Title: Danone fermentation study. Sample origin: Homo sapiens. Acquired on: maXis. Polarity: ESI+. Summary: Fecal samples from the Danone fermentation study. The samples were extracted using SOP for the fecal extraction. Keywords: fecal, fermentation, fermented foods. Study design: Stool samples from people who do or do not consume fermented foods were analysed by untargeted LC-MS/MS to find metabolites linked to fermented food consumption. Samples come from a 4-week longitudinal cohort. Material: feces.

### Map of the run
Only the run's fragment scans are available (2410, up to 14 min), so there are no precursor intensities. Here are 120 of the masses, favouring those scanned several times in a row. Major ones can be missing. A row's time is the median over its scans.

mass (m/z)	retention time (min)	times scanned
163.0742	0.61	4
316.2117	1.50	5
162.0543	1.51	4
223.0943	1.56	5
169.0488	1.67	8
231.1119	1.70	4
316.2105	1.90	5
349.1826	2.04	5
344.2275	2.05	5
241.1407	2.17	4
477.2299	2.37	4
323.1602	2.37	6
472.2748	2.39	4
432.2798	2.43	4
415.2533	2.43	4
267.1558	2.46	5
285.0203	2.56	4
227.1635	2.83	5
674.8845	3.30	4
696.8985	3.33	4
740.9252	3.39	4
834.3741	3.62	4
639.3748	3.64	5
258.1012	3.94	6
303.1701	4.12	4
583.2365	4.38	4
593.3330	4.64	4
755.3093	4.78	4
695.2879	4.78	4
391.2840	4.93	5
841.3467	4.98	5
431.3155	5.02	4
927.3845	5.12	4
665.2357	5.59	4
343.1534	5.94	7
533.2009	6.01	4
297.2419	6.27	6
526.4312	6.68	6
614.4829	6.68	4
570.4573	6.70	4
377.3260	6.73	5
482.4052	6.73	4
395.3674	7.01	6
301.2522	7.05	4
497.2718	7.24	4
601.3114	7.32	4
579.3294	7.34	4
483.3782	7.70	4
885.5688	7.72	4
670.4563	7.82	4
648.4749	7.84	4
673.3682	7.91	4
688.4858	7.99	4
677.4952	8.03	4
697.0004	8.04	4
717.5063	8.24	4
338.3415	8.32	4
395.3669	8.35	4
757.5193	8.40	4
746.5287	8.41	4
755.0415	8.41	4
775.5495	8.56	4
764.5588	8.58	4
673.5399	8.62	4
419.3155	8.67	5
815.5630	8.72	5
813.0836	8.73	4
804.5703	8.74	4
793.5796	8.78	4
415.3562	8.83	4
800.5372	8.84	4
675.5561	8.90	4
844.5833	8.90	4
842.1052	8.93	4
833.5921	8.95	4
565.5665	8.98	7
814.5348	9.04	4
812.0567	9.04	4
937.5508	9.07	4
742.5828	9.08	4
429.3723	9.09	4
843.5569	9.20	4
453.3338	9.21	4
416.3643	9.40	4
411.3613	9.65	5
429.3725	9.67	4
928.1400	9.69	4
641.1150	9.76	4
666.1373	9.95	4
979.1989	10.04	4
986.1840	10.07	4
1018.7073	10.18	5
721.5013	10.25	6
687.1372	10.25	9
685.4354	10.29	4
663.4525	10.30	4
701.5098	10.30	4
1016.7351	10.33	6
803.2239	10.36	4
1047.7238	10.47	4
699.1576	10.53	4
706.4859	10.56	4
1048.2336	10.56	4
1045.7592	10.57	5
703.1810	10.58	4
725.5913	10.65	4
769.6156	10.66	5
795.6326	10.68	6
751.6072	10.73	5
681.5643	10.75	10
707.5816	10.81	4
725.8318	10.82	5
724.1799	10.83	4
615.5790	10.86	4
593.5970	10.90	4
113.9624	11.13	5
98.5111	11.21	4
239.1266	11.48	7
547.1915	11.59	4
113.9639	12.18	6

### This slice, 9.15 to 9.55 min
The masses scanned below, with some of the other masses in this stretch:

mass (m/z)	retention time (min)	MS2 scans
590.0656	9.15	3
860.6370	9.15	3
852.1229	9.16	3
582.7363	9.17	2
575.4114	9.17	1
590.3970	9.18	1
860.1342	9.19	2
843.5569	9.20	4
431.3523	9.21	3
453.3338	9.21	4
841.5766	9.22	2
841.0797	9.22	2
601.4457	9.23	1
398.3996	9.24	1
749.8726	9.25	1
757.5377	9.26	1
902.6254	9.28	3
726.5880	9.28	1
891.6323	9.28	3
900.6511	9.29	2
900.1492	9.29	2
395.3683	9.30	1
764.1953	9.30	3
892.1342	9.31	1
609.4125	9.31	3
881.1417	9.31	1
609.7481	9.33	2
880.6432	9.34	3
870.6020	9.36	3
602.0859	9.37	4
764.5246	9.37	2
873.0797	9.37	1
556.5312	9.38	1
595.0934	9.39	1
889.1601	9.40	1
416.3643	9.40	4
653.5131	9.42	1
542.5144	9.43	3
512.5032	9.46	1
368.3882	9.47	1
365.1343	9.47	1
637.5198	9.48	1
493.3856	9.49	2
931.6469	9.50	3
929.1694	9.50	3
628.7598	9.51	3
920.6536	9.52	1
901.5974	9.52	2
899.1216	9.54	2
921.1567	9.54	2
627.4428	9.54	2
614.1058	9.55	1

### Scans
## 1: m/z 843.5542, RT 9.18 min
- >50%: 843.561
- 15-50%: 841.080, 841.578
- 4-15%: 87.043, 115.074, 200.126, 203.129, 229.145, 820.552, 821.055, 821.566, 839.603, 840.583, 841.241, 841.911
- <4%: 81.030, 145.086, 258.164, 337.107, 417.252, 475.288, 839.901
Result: Small ions: 145.086 C7H13O3+.

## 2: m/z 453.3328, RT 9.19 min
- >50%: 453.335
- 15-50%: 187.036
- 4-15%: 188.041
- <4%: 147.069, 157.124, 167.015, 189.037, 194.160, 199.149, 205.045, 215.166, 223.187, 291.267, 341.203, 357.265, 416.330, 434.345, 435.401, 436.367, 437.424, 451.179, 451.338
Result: Ion formula probably C30H45O3+. A better scan would help confirm this.

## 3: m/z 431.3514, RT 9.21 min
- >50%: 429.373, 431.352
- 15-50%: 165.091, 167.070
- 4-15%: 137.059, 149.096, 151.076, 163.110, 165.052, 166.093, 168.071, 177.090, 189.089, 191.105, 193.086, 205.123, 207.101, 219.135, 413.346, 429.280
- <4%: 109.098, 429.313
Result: Ion formula probably C28H47O3+. A better scan would help confirm this.
Fragment ions:
137.059 C8H9O2+
149.096 C10H13O+
151.076 C9H11O2+
165.091 C10H13O2+
167.070 C9H11O3+
177.090 C11H13O2+
193.086 C11H13O3+
205.123 C13H17O2+
207.101 C12H15O3+
431.352 precursor

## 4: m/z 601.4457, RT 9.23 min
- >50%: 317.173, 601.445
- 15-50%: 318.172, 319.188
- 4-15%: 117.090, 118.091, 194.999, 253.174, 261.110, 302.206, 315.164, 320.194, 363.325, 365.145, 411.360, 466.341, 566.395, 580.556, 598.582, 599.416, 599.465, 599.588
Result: Ion formula probably C37H61O6+.
Fragment ions:
317.173 C19H25O4+
363.325 C24H43O2+
411.360 C29H47O+
601.445 precursor

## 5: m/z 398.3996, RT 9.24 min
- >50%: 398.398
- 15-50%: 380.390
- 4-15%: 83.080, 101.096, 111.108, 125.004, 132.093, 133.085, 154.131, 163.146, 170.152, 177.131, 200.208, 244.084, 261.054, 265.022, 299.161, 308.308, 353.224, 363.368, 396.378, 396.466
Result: Ion formula probably C25H52NO2+. A better scan would help confirm this.

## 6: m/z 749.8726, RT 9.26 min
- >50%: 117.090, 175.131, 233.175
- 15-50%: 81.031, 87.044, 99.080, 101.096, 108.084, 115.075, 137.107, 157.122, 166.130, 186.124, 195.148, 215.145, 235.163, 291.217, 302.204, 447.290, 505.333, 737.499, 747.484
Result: Small ions: 137.107 C8H13N2+, 101.096 C6H13O+, 99.080 C6H11O+, 87.044 C4H7O2+.

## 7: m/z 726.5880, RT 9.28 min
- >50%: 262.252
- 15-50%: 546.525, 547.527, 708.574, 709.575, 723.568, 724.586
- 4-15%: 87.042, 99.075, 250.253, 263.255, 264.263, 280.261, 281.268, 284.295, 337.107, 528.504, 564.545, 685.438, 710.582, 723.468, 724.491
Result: Tentatively the lipid HexCer 36:2;O2 (C42H79NO8, [M+H]+).
Fragment ions:
250.253 C17H32N+
262.252 C18H32N+
284.295 C18H38NO+
546.525 C36H68NO2+
708.574 C42H78NO7+

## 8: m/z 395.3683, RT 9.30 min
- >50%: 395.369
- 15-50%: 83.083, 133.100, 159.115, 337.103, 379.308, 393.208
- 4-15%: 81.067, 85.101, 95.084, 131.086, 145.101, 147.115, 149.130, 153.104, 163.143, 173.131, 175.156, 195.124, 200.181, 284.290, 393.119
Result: The ion is C29H47+. A better scan would help confirm this. Some main peaks are unassigned, so the spectrum may be mixed.

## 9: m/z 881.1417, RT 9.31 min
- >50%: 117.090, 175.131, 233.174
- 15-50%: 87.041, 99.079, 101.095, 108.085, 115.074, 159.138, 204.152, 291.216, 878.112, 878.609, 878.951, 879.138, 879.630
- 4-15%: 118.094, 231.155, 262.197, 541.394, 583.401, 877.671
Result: Small ions: 159.138 C9H19O2+.

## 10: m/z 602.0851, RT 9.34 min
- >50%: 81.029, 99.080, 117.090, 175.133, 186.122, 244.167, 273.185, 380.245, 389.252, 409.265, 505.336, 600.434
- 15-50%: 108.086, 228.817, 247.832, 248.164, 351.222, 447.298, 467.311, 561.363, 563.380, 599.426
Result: Unassigned.

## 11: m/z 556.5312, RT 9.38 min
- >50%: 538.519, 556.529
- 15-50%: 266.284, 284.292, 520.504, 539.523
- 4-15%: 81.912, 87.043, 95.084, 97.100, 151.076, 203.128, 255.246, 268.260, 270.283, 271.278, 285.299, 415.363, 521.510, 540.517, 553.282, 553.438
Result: The ion is C34H70NO4+. A better scan would help confirm this.

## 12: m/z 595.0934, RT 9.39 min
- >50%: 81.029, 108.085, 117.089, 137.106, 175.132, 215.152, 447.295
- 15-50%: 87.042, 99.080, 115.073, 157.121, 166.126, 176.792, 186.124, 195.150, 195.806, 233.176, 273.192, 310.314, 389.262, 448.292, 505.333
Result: Small ions: 137.106 C8H13N2+.

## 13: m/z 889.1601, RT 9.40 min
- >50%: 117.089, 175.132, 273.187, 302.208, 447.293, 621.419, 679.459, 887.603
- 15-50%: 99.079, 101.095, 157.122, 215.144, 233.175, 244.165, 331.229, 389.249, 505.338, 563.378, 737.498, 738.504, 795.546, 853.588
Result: No annotation.

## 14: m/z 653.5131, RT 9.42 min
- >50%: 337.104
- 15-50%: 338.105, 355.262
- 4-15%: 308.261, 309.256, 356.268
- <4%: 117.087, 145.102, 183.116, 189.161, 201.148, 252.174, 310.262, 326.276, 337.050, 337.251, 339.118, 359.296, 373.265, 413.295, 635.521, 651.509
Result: The ion is C42H69O5+. A better scan would help confirm this.

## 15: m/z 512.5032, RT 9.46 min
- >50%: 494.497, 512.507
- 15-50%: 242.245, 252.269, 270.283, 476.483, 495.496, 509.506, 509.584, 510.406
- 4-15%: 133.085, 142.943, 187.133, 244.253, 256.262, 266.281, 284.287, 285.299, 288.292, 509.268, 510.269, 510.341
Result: Neutral losses: 2 H2O to 476.483.

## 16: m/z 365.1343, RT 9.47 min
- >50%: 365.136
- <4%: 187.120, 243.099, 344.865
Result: Ion formula probably C20H22NaO5+. A better scan would help confirm this.
Candidates for C20H22O5 [M+Na]+, with the chance of each:
27% Di(propylene glycol) dibenzoate, CC(COCC(C)OC(=O)c1ccccc1)OC(=O)c1ccccc1
73% not listed
Fragment ions:
243.099 C13H16NaO3+
365.136 precursor

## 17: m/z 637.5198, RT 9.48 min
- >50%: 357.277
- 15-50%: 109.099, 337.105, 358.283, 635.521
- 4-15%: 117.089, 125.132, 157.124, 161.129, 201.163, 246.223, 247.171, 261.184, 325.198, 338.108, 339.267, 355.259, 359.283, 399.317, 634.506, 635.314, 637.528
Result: Ion formula probably C42H69O4+. A better scan would help confirm this.

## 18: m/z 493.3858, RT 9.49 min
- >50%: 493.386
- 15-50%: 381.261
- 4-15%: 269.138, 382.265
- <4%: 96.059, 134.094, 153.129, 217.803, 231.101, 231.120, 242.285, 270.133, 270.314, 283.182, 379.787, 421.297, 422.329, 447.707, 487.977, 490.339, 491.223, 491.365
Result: Ion formula probably C28H54NaO5+. A better scan would help confirm this.

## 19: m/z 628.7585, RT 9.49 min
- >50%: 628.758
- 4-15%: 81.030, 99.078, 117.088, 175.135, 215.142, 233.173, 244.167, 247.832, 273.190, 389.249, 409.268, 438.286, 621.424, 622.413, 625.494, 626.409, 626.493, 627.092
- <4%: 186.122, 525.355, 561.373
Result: Likely inorganic or metal-containing ion. A better scan would help confirm this.

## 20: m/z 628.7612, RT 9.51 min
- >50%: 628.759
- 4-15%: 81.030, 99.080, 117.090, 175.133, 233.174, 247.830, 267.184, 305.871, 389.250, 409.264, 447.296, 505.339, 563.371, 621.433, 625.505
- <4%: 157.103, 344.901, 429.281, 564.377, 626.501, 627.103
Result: Likely inorganic or metal-containing ion. A better scan would help confirm this.

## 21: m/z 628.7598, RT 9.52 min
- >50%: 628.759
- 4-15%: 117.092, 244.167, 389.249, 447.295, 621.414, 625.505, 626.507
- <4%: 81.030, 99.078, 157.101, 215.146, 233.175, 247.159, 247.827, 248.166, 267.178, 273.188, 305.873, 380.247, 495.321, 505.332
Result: Likely inorganic or metal-containing ion. A better scan would help confirm this.

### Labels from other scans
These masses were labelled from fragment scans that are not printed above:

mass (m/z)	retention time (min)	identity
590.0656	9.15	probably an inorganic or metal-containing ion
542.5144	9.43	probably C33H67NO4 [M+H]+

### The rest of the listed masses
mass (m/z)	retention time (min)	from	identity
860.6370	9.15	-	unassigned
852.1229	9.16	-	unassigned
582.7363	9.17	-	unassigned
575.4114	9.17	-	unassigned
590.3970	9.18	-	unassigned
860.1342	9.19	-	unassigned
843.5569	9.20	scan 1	unassigned
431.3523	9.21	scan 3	tentatively C28H47O3+
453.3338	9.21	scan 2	tentatively C30H45O3+
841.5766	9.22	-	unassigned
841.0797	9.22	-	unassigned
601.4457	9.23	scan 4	tentatively C37H61O6+
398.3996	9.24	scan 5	tentatively C25H52NO2+
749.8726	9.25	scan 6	unassigned
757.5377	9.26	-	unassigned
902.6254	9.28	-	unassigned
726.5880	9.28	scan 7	tentatively HexCer 36:2;O2, C42H79NO8 [M+H]+
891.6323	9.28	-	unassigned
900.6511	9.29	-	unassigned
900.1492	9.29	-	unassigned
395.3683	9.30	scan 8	probably C29H47+ (the spectrum may be mixed)
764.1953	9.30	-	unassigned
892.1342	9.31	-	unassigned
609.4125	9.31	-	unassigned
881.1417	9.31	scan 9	unassigned
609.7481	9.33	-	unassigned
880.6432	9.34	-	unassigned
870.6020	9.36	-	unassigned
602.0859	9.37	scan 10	unassigned
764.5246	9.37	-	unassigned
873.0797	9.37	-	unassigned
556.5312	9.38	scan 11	probably C34H70NO4+
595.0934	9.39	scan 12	unassigned
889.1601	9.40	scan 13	unassigned
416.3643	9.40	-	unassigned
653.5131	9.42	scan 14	probably C42H69O5+
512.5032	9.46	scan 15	unassigned
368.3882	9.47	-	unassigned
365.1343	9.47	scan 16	tentatively C20H22NaO5+
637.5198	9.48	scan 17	tentatively C42H69O4+
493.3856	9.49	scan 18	tentatively C28H54NaO5+
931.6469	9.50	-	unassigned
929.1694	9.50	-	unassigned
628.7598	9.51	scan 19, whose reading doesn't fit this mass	unassigned
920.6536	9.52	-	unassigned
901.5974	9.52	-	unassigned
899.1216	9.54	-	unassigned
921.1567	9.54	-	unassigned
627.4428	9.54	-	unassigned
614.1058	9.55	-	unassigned